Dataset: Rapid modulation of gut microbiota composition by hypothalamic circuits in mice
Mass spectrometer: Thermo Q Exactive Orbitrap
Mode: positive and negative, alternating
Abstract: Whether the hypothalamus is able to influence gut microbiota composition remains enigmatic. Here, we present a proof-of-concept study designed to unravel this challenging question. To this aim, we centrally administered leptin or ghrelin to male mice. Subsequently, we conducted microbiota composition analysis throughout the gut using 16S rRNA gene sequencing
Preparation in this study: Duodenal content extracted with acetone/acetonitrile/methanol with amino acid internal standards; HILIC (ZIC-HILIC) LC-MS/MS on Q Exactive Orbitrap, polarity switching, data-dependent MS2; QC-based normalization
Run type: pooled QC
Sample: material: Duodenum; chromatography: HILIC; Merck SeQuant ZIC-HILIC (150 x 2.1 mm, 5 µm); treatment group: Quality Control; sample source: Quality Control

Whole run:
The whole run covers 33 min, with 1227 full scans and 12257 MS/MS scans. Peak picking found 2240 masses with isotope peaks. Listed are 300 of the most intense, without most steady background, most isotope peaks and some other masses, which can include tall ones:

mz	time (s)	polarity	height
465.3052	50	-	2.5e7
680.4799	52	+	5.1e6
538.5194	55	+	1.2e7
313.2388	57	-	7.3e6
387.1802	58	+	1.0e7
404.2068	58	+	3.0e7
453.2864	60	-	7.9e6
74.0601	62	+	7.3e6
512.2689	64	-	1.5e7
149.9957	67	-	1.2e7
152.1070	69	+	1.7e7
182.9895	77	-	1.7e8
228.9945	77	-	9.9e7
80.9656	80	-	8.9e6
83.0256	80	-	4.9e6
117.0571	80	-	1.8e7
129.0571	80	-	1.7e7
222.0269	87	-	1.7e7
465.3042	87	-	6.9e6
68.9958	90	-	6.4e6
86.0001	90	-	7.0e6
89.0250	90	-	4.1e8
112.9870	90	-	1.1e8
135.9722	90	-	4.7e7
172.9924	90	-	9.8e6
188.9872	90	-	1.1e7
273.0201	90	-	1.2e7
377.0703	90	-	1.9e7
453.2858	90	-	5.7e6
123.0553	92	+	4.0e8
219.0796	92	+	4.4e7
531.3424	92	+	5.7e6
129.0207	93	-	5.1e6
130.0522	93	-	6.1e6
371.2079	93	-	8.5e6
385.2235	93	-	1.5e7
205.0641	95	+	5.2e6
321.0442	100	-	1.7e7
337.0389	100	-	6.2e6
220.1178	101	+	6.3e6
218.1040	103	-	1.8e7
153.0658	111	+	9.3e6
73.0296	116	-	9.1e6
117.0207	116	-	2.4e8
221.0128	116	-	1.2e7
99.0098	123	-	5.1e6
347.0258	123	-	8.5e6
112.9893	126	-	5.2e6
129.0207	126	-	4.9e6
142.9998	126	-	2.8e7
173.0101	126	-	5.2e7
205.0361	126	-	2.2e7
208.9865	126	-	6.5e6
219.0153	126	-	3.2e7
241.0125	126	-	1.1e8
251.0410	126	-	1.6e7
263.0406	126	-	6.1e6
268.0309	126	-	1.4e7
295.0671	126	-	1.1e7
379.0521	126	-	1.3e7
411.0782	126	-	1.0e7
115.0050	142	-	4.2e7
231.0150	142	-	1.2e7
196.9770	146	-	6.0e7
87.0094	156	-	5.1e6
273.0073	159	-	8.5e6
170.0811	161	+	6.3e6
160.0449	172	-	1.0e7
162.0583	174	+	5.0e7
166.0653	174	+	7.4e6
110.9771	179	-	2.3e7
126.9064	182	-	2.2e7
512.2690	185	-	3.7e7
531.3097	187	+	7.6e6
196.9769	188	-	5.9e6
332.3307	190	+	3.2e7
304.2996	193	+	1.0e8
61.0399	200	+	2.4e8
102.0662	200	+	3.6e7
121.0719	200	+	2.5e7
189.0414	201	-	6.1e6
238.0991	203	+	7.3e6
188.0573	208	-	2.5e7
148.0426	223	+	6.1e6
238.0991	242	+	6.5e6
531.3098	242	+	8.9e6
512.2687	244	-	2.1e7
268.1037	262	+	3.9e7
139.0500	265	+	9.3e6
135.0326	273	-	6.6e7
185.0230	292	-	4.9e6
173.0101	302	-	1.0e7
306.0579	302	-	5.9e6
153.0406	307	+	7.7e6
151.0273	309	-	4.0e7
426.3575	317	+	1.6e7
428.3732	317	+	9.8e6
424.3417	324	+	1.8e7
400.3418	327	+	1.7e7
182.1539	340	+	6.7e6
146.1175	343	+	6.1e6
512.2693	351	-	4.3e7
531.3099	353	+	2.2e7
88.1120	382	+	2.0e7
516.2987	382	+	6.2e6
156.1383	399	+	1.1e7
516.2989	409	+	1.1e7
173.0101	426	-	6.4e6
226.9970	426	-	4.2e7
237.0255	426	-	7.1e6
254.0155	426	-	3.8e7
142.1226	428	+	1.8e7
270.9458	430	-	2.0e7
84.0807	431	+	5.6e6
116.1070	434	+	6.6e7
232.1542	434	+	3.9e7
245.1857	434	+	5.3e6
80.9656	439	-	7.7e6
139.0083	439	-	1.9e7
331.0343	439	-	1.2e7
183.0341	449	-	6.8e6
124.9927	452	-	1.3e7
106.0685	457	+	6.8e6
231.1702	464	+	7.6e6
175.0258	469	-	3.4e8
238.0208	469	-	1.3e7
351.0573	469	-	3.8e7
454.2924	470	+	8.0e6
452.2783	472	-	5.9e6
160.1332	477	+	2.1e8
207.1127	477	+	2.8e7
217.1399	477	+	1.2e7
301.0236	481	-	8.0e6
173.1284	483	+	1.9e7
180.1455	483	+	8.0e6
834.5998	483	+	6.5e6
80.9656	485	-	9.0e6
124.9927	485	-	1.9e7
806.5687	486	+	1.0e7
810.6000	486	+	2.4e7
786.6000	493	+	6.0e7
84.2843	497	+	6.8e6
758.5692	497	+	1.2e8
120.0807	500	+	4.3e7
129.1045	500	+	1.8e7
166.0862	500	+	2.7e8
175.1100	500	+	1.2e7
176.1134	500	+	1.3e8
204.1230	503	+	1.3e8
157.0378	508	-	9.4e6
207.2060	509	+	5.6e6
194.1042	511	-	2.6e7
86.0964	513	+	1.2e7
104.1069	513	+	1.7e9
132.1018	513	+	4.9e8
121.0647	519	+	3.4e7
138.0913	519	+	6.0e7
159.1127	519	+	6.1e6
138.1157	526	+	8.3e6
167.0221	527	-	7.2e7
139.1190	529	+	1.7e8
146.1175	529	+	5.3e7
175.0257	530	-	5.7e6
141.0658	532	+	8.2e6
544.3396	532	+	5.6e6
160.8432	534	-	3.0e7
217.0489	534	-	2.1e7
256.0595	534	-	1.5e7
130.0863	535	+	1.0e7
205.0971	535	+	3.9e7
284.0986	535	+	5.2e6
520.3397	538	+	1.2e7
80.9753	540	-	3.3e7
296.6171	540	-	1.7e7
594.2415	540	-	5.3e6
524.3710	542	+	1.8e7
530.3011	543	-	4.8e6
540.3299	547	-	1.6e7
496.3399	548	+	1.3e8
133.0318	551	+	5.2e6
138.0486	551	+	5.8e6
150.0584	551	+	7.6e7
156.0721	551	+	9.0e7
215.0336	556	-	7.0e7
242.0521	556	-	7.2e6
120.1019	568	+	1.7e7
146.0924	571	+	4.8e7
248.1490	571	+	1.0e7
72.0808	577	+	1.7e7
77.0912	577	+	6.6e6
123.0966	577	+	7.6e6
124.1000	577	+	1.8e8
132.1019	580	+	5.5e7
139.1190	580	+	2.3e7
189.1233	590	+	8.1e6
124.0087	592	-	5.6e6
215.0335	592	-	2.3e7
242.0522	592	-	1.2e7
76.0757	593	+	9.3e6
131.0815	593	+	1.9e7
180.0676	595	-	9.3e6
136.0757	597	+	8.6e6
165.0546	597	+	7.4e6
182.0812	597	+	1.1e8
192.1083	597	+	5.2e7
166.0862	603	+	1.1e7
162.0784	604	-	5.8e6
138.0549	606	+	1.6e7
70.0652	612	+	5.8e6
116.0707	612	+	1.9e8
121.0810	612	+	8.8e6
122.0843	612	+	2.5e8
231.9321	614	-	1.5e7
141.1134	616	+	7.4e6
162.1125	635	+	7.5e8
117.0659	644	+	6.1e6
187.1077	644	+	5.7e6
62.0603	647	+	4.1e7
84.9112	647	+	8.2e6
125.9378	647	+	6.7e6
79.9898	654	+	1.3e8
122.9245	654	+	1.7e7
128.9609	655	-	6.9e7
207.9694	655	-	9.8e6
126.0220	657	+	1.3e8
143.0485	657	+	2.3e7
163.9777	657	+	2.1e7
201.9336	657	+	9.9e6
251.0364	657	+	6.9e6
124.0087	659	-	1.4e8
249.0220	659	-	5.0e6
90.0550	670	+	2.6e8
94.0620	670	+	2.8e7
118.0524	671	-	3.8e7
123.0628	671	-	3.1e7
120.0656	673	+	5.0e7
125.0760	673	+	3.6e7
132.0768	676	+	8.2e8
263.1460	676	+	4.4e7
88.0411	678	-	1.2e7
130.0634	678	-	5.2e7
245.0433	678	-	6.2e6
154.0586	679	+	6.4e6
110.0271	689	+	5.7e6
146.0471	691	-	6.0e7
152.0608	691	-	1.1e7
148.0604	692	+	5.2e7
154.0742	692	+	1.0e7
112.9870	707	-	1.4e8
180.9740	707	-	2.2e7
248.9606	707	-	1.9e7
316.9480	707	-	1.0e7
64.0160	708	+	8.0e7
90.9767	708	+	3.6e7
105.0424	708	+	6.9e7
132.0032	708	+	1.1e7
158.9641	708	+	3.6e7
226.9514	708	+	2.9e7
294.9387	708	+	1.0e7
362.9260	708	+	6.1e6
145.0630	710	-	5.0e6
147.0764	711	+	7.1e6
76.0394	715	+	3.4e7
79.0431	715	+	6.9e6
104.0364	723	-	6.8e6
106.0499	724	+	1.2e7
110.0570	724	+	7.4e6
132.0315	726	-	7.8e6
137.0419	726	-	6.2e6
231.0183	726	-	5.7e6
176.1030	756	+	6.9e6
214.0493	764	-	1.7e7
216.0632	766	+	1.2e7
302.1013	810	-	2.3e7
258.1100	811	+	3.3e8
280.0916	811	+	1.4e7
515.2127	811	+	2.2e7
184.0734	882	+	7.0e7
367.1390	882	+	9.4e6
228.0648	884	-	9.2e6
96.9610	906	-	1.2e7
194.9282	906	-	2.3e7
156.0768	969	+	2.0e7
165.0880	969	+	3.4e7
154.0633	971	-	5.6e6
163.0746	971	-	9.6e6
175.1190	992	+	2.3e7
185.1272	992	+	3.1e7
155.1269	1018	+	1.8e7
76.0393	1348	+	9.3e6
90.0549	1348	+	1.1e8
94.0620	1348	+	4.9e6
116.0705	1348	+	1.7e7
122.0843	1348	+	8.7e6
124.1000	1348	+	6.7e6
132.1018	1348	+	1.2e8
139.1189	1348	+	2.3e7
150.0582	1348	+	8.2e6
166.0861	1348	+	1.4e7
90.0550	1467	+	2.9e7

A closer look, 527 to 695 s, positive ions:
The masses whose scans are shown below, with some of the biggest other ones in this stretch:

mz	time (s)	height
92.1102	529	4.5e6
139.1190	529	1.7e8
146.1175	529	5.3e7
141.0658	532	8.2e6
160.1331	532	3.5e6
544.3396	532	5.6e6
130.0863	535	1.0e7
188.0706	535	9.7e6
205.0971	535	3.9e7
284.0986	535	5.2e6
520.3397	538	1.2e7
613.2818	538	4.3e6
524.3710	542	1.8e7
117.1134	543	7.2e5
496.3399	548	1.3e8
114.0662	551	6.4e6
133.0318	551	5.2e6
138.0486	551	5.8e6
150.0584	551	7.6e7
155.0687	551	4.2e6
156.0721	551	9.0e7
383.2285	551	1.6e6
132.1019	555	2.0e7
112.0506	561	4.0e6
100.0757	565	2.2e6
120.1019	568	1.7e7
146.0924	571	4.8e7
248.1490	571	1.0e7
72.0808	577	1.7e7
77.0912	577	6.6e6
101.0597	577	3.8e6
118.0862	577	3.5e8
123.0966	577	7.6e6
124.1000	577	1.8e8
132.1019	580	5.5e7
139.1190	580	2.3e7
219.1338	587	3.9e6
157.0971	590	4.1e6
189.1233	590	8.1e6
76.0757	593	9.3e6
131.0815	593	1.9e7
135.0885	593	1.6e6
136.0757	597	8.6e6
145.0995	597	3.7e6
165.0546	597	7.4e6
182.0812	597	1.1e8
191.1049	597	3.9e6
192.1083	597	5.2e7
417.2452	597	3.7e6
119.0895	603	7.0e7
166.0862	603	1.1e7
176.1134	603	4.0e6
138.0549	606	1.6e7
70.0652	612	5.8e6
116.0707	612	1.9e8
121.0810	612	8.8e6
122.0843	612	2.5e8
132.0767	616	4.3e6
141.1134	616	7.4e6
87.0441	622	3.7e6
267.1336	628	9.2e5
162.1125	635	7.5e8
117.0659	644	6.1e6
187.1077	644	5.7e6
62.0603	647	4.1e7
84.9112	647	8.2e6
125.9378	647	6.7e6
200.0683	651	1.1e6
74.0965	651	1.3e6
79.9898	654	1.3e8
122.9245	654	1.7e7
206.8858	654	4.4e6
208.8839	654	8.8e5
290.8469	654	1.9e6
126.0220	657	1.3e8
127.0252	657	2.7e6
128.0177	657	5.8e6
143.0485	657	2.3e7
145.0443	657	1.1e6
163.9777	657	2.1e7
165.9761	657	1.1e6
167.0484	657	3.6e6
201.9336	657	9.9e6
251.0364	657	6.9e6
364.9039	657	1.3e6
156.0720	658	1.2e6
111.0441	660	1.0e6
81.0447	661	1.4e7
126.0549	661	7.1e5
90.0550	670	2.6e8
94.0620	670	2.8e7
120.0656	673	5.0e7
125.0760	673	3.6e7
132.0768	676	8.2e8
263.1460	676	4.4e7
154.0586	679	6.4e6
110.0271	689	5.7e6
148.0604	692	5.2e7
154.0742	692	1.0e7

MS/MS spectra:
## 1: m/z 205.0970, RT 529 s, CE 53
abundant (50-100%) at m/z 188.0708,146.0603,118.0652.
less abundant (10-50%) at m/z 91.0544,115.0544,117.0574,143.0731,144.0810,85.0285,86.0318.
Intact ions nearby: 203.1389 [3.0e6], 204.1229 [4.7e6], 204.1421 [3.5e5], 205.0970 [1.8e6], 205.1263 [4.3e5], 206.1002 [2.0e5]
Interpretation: Level 2: Tryptophan | C11H12N2O2 | [M+H]+ | [nH]1cc(CC(N)C(=O)O)c2ccccc12.
Peaks: 91.0544 C7H7+; 115.0544 C9H7+ (C2H6N2O2 lost); 117.0574 C8H7N+•; 118.0652 C8H8N+ (*c1c[nH]c2ccccc12); 143.0731 C10H9N+•; 144.0810 C10H10N+ (CH3NO2 lost); 146.0603 C9H8NO+ (C2H5NO lost); 188.0708 C11H10NO2+ (NH3 lost)

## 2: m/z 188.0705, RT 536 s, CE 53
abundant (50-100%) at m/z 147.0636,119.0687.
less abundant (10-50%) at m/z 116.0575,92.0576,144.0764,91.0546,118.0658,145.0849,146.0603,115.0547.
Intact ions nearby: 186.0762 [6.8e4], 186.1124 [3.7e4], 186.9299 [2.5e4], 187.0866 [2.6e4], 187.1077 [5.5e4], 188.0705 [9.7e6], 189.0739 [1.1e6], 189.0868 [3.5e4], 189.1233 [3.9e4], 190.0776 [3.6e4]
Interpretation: Comes out with scan 1, and together they fit one molecule, C11H12N2O2, as [M+H]+ there and [M+H-NH3]+ here. The ion is then C11H10NO2+.

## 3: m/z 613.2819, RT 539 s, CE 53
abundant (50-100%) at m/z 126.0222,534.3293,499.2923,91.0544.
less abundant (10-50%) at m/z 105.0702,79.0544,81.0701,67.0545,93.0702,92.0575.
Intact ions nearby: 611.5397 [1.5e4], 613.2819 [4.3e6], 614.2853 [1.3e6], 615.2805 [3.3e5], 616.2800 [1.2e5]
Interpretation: Not annotated.

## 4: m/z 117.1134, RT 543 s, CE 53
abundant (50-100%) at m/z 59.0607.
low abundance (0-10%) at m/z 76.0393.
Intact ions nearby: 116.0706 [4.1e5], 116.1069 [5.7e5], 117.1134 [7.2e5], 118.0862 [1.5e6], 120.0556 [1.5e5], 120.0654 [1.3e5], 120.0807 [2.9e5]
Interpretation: Ion formula C4H13N4+; adduct and structure open. (p = 1.00).
Peaks: 59.0607 C2H7N2+ (C2H6N2 lost)

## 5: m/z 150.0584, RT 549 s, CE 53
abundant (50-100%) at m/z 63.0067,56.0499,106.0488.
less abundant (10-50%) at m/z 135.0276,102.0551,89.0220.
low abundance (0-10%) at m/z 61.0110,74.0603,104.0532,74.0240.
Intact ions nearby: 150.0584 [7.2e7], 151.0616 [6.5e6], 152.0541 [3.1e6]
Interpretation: Ion formula C5H12NO2S+; adduct and structure open. Much of the strong signal is not assigned to this ion.

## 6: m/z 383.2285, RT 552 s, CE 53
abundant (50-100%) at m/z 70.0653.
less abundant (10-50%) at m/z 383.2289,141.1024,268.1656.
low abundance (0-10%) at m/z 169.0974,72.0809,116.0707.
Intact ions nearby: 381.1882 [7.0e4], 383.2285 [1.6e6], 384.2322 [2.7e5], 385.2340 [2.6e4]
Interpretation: Likely formula C18H30N4O5 ([M+H]+, ion C18H31N4O5+). (p = 0.99).
Candidates for C18H30N4O5 [M+H]+, with the chance of each: CC(N)C(=O)N1CCCC1C(=O)NC(C(=O)N1CCCC1C(=O)O)C(C)C (in silico) 0.20; other 0.80
Peaks: 70.0653 C4H8N+; 72.0809 C4H10N+; 116.0707 C5H10NO2+; 141.1024 C7H13N2O+; 169.0974 C8H13N2O2+; 268.1656 C13H22N3O3+; 383.2289 C18H31N4O5+ (precursor)

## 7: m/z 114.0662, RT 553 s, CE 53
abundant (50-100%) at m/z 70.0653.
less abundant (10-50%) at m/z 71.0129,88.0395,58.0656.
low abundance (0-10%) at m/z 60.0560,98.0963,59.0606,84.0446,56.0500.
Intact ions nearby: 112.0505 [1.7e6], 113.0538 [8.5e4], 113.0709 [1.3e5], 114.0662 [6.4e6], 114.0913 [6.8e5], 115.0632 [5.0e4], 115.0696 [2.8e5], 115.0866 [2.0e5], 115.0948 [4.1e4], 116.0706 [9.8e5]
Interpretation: Likely formula C4H7N3O ([M+H]+, ion C4H8N3O+).

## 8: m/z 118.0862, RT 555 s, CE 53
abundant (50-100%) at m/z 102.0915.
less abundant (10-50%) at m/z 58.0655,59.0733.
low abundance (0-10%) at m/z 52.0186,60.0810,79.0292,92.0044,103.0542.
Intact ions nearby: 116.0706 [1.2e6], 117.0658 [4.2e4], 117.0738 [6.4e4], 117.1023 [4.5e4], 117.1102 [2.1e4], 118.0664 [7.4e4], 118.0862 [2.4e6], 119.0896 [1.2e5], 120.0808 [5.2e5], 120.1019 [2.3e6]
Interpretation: Ion formula C5H12NO2+; adduct and structure open.

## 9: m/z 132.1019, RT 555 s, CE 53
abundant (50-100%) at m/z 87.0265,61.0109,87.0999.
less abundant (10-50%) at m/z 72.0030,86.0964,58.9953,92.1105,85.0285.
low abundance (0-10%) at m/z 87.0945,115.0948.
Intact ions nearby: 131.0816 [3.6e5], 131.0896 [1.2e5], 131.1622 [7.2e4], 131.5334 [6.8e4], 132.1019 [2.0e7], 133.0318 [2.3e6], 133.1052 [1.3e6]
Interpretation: Likely formula C6H13NO2 ([M+H]+, ion C6H14NO2+). Much of the strong signal is not assigned to this ion.

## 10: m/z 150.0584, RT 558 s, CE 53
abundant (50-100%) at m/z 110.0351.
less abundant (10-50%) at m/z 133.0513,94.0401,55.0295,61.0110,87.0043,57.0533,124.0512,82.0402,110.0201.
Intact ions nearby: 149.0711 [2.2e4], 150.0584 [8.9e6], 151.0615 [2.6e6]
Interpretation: No annotation.

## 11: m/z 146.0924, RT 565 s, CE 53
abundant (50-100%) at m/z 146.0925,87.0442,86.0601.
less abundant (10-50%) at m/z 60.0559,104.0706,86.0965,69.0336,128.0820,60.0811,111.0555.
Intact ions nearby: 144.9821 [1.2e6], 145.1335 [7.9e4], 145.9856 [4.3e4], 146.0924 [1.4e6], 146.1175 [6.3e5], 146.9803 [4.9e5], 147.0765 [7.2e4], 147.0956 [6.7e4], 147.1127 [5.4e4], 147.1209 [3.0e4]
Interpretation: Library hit: 4-guanidinobutanoic acid; C5H11N3O2; [M+H]+; NC(N)=NCCCC(=O)O.
Peaks: 60.0811 C3H10N+ (C2H2N2O2 lost); 69.0336 C4H5O+ (CH7N3O lost); 86.0601 C4H8NO+ (CH4N2O lost); 87.0442 C4H7O2+ (*CCCC(=O)O); 104.0706 C4H10NO2+ (CH2N2 lost); 111.0555 C5H7N2O+ (H2O + NH3 lost); 128.0820 C5H10N3O+ (H2O lost); 146.0925 C5H12N3O2+ (precursor)

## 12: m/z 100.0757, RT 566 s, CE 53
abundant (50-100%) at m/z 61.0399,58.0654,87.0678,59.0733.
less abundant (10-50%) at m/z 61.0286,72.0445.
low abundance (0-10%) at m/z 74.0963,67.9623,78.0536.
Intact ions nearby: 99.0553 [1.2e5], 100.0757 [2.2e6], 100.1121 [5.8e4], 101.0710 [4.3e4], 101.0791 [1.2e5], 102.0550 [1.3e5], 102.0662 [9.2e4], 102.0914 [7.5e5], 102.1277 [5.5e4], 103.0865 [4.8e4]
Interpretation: Ion formula C5H10NO+; adduct and structure open. (p = 0.99).
Peaks: 58.0654 C3H8N+ (C2H2O lost); 72.0445 C3H6NO+ (C2H4 lost)

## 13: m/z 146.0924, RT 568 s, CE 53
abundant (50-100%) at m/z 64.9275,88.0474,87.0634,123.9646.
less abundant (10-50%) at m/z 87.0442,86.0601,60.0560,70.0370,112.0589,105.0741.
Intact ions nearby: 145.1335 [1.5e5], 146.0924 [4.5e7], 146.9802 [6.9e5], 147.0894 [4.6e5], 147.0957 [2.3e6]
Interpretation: Likely formula C5H11N3O2 ([M+H]+, ion C5H12N3O2+). Much of the strong signal is not assigned to this ion.

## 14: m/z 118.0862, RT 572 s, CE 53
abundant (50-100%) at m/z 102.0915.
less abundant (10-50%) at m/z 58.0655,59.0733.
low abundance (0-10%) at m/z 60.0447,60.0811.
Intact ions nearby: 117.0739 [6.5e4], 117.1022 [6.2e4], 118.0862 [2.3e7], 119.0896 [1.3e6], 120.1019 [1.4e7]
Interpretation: Ion formula C5H12NO2+; adduct and structure open.

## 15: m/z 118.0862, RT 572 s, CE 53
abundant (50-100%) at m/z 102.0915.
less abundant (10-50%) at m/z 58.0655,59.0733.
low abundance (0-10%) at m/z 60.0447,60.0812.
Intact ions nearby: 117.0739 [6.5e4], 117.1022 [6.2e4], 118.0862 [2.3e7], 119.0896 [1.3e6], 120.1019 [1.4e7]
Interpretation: Ion formula C5H12NO2+; adduct and structure open.

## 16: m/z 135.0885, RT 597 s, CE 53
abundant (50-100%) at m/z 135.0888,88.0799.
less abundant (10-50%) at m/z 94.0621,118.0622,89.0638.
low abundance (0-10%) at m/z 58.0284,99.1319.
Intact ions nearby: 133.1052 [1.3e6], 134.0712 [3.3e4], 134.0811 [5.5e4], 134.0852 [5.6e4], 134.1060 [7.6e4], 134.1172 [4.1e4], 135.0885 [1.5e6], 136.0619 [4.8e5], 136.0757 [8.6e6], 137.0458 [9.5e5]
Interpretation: Mass differences fit NH3 to 118.0622.

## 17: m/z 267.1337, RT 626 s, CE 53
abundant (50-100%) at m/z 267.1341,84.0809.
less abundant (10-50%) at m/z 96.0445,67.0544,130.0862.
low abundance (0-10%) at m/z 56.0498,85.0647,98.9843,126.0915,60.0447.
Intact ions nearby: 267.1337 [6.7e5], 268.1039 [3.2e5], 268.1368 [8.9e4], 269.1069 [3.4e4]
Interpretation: Likely formula C13H18N2O4 ([M+H]+, ion C13H19N2O4+). (p = 0.71). Likely class: Carboxylic acids and derivatives.
Candidates for C13H18N2O4 [M+H]+, with the chance of each: CC(=O)NC(CCCCn1ccc(=O)cc1)C(=O)O (in silico) 0.12; CC(=O)NC(CCCC[n+]1cccc(O)c1)C(=O)[O-] (in silico) 0.03; other 0.85
Peaks: 56.0498 C3H6N+; 60.0447 C2H6NO+; 67.0544 C5H7+; 84.0809 C5H10N+; 85.0647 C5H9O+; 96.0445 C5H6NO+; 126.0915 C7H12NO+; 130.0862 C6H12NO2+; 267.1341 C13H19N2O4+ (precursor)

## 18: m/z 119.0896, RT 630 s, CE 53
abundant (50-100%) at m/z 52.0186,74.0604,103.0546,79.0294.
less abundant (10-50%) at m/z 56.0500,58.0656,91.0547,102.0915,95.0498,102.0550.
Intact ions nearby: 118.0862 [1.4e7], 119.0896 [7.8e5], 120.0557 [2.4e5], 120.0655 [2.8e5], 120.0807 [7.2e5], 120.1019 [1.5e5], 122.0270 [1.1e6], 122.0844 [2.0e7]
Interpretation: Ion formula C5H12NO2+; adduct and structure open. The selected precursor is its M+1 isotope peak. (p = 0.94)

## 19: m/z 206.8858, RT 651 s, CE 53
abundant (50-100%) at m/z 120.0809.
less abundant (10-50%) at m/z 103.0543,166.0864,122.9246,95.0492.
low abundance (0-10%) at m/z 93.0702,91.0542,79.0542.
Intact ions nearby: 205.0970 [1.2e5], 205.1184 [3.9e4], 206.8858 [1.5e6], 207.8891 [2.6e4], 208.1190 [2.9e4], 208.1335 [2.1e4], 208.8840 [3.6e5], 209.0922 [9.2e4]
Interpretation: No confident match or formula.

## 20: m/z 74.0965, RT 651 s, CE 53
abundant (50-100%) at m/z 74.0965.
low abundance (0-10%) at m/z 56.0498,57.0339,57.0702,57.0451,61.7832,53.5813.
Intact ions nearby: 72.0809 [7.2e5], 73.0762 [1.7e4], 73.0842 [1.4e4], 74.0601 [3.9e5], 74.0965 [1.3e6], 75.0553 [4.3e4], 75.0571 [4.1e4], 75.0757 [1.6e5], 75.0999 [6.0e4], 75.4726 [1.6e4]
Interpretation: Best ion formula, uncertain: C4H12N+.

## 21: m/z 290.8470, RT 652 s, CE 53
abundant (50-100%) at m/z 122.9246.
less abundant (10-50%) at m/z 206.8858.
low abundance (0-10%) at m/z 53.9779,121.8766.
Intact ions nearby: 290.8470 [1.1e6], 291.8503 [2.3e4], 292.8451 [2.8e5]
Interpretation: Likely inorganic or metal-containing ion. (p = 0.65)

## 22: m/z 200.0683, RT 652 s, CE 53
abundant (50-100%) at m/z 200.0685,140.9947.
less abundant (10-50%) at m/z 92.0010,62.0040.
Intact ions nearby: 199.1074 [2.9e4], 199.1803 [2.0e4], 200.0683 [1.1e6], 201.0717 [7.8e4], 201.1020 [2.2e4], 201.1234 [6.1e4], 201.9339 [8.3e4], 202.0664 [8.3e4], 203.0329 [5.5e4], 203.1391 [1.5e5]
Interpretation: Ion formula C7H15KNO3+; adduct and structure open. This ion alone may not settle the call. (p = 0.98).
Peaks: 140.9947 C4H6KO3+ (C3H9N lost); 200.0685 C7H15KNO3+ (precursor)

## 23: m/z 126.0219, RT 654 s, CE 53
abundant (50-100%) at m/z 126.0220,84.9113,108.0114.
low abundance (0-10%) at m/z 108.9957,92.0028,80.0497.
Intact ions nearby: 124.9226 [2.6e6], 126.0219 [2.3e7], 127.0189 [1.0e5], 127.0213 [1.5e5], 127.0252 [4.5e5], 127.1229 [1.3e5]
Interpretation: Ion formula C2H8NO3S+; adduct and structure open. Possibly formed in the source.

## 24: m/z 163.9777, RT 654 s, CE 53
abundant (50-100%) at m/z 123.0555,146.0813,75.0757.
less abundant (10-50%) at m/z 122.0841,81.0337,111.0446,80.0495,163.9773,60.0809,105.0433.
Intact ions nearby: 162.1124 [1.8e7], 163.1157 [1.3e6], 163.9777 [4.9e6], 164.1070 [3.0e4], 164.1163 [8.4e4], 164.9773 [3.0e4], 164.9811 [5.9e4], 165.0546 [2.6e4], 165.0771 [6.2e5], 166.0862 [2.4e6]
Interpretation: Ion formula C2H7KNO3S+; adduct and structure open. This ion alone may not settle the call. Much of the strong signal is not assigned to this ion.

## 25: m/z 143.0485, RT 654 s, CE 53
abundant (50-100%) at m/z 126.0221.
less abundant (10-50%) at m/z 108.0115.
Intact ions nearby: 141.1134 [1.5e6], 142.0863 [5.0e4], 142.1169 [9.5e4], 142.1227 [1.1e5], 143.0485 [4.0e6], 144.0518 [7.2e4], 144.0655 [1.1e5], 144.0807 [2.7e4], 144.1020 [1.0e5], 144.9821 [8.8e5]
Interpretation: [M+NH4]+ of C2H7NO3S, probably Taurine, NCCS(=O)(=O)O. (p = 0.78).
Candidates for C2H7NO3S [M+NH4]+, with the chance of each: Taurine, NCCS(=O)(=O)O 0.78; other 0.22
Peaks: 108.0115 C2H6NO2S+ (H2O + NH3 lost); 126.0221 C2H8NO3S+ (NH3 lost)

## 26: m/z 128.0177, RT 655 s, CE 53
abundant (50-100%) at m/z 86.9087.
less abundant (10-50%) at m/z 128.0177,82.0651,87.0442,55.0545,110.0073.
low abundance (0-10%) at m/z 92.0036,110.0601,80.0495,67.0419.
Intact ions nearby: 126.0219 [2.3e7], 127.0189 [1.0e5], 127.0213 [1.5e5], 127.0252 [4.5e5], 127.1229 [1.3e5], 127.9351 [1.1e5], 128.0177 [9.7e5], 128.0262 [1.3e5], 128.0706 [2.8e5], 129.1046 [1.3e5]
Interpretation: Mass differences fit H2O to 110.0073.

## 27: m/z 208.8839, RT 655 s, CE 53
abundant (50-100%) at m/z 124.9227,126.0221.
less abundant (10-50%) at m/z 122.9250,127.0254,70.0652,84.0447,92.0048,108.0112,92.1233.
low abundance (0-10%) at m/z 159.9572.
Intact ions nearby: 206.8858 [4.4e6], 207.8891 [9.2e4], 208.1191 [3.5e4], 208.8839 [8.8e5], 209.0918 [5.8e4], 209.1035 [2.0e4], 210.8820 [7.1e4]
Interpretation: Unknown.

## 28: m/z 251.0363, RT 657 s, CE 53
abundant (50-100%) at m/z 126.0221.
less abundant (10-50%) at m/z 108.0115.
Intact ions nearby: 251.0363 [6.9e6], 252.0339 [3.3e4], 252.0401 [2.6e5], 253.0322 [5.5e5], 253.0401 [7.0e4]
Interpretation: Elutes with scan 25, and the two masses fit one molecule, C2H7NO3S, as [M+NH4]+ there and [2M+H]+ here. The ion is then C4H15N2O6S2+.
Peaks: 108.0115 C2H6NO2S+; 126.0221 C2H8NO3S+

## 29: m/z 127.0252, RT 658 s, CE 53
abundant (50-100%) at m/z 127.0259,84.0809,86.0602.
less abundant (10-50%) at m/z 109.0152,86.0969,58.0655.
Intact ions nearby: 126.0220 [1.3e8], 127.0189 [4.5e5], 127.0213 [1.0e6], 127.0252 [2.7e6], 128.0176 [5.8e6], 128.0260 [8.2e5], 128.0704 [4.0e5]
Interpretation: Best ion formula, uncertain: C2H8NO3S+. The selected precursor is its M+1 isotope peak.

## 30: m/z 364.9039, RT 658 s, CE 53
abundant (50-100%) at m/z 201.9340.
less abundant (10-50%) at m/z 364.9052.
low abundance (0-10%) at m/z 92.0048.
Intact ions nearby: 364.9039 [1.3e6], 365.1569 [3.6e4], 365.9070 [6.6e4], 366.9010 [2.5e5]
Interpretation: Likely inorganic or metal-containing ion. (p = 0.65)

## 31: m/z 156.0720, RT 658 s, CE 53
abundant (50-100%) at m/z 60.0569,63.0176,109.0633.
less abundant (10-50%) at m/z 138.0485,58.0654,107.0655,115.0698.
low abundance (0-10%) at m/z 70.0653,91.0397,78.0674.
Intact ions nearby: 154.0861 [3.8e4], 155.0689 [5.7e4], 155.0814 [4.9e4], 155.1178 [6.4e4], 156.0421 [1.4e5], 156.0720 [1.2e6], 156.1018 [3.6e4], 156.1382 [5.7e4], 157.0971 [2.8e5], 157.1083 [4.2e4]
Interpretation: No annotation.

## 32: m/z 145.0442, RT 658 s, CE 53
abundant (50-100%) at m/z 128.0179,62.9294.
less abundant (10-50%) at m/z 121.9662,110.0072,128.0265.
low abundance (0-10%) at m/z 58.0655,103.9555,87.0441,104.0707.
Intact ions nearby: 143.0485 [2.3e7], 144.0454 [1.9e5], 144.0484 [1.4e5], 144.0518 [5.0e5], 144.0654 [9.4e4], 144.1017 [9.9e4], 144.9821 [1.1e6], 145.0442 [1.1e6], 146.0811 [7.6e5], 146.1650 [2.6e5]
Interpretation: Mass differences fit NH3 to 128.0179. The spectrum may be mixed.

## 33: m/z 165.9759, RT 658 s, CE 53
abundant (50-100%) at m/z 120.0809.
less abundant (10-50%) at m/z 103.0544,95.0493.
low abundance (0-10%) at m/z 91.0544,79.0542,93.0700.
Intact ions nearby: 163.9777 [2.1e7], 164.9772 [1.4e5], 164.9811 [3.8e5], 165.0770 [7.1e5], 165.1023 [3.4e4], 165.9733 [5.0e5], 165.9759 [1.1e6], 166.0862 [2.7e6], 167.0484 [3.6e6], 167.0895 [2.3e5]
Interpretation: No annotation. The spectrum may be mixed.

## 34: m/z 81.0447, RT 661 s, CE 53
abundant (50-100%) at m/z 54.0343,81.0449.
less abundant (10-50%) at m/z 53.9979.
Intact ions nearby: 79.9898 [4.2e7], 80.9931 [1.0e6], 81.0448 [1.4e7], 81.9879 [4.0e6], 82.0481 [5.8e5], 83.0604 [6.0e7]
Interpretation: Likely formula C4H4N2 ([M+H]+, ion C4H5N2+). (p = 0.87).
Candidates, with the chance of each: Pyrimidine, c1cncnc1 as [M+H]+ 0.34; 1H-imidazol-5-ylmethanol, OCc1cnc[nH]1 as [M+H-H2O]+ 0.07; Pyrazine, c1cnccn1 as [M+H]+ 0.03; other 0.56
Peaks: 54.0343 C3H4N+ (HCN lost); 81.0449 C4H5N2+ (precursor)

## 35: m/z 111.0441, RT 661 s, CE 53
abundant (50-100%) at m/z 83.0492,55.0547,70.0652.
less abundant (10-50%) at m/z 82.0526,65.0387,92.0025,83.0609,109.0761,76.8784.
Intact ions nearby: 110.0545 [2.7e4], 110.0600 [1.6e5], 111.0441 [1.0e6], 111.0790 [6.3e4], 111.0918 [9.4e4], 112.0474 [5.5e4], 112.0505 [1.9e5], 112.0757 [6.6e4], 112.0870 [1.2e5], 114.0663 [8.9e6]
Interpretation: Mass differences fit CO to 83.0492, CH2O2 to 65.0387.

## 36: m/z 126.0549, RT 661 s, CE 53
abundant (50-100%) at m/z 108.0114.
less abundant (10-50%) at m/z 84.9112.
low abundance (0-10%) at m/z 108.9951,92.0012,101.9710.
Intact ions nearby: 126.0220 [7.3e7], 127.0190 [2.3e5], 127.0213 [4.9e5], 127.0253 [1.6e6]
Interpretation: Ion formula C6H8NO2+; adduct and structure open. A better scan would help confirm this. The spectrum may be mixed.

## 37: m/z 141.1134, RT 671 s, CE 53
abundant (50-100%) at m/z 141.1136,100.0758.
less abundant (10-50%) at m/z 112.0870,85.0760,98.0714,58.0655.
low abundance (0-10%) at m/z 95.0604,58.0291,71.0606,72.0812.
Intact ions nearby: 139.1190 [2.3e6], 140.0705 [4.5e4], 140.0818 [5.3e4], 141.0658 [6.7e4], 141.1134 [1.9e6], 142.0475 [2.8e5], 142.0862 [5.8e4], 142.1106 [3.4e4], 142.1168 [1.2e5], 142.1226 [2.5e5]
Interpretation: Ion formula C6H13N4+; adduct and structure open. (p = 0.99).
Peaks: 58.0655 C3H8N+ (C3H5N3 lost); 71.0606 C3H7N2+ (C3H6N2 lost); 85.0760 C4H9N2+ (C2H4N2 lost); 95.0604 C5H7N2+ (CH6N2 lost); 98.0714 C4H8N3+ (C2H5N lost); 112.0870 C5H10N3+ (CH3N lost); 141.1136 C6H13N4+ (precursor)

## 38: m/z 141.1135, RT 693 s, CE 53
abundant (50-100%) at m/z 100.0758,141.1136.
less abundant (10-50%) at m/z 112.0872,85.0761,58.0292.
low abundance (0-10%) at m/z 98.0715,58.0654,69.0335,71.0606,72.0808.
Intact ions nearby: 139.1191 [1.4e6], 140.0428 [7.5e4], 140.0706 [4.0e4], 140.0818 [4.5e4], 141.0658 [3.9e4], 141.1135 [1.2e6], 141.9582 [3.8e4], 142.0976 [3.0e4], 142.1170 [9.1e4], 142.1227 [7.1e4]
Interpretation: Ion formula C6H13N4+; adduct and structure open.

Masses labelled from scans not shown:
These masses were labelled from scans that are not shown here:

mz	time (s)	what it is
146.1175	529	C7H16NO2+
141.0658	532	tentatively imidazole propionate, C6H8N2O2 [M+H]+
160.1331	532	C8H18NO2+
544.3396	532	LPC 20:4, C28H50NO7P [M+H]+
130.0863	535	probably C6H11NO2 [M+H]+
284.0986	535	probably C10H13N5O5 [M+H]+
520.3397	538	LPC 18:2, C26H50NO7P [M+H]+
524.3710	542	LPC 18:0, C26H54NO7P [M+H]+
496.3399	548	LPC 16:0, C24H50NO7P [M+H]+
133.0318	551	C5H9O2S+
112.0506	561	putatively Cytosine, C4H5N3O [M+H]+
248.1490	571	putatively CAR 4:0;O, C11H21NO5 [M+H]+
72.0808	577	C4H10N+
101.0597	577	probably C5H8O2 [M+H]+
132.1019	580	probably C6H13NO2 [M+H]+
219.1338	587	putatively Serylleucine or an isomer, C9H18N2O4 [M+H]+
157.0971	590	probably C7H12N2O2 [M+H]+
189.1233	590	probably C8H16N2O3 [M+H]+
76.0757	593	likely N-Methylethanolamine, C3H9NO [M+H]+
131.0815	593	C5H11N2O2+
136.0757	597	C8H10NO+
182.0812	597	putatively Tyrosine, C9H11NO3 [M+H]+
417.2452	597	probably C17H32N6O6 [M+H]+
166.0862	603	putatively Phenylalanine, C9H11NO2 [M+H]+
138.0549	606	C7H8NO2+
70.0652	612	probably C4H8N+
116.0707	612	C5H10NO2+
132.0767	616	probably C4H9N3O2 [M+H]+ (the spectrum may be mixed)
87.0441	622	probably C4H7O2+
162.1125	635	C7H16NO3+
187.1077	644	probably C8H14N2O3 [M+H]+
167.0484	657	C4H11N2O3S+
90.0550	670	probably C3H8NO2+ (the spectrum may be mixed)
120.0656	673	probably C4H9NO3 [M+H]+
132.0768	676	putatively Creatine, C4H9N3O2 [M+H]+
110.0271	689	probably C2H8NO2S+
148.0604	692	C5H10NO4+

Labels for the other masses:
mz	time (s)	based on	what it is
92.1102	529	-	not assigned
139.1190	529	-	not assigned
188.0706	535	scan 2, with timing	probably [M+H-NH3]+ of the molecule that gives 205.0971 (putatively Tryptophan)
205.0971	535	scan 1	putatively Tryptophan, C11H12N2O2 [M+H]+
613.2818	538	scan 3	not assigned
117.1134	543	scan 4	C4H13N4+
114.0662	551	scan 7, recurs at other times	probably C4H7N3O [M+H]+ (perhaps background, or a peak's tail)
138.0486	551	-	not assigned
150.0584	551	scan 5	probably C5H12NO2S+ (the spectrum may be mixed)
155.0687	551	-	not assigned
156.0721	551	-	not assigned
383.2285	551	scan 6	probably C18H30N4O5 [M+H]+
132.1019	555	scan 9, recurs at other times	probably C6H13NO2 [M+H]+ (the spectrum may be mixed) (perhaps background, or a peak's tail)
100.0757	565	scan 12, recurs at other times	C5H10NO+ (perhaps background, or a peak's tail)
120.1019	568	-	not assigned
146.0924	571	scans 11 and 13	putatively 4-guanidinobutanoic acid, C5H11N3O2 [M+H]+
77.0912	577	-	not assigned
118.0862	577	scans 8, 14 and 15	probably C5H12NO2+
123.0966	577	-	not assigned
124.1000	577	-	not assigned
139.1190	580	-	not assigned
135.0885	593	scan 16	not assigned
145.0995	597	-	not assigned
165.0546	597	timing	probably [M+H-NH3]+ of the molecule that gives 182.0812 (putatively Tyrosine)
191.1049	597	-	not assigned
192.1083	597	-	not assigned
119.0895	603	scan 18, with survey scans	probably an isotope peak of 118.0862
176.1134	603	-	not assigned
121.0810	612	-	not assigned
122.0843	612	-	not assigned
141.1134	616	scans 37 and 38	C6H13N4+
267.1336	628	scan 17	probably C13H18N2O4 [M+H]+
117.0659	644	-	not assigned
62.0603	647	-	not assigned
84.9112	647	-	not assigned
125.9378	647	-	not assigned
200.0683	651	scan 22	probably C7H15KNO3+
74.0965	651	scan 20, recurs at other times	tentatively C4H12N+ (perhaps background, or a peak's tail)
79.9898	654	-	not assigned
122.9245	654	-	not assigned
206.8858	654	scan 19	not assigned
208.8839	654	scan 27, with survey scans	probably an isotope peak of 206.8858
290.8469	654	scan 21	probably an inorganic or metal-containing ion
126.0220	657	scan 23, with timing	probably [M+H]+ of the molecule that gives 143.0485 (likely Taurine)
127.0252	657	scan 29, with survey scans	probably an isotope peak of 126.0220
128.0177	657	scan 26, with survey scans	probably an isotope peak of 126.0220
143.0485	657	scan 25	likely Taurine, C2H7NO3S [M+NH4]+
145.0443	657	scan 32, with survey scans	probably an isotope peak of 143.0485
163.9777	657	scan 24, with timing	probably [M+K]+ of the molecule that gives 143.0485 (likely Taurine)
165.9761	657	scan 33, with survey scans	probably an isotope peak of 163.9777
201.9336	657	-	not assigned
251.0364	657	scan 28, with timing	probably [2M+H]+ of the molecule that gives 143.0485 (likely Taurine)
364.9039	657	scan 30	probably an inorganic or metal-containing ion
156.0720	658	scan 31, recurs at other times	not assigned (perhaps background, or a peak's tail)
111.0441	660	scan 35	not assigned
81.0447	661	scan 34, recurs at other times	probably C4H4N2 [M+H]+ (perhaps background, or a peak's tail)
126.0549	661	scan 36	probably C6H8NO2+ (the spectrum may be mixed)
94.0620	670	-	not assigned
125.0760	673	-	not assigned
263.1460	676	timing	probably [2M+H]+ of the molecule that gives 132.0768 (putatively Creatine)
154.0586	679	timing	probably [M+Na]+ of the molecule that gives 132.0768 (putatively Creatine)
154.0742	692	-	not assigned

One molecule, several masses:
- At 535 s, 2 masses probably come from one molecule, putatively Tryptophan (C11H12N2O2): 205.0971 [M+H]+ and 188.0706 [M+H-NH3]+.
- At 597 s, 2 masses probably come from one molecule, putatively Tyrosine (C9H11NO3): 182.0812 [M+H]+ and 165.0546 [M+H-NH3]+.
- At 657 s, 4 masses probably come from one molecule, likely Taurine (C2H7NO3S): 143.0485 [M+NH4]+, 126.0220 [M+H]+, 163.9777 [M+K]+ and 251.0364 [2M+H]+.
- At 676 s, 3 masses probably come from one molecule, putatively Creatine (C4H9N3O2): 132.0768 [M+H]+, 154.0586 [M+Na]+ and 263.1460 [2M+H]+.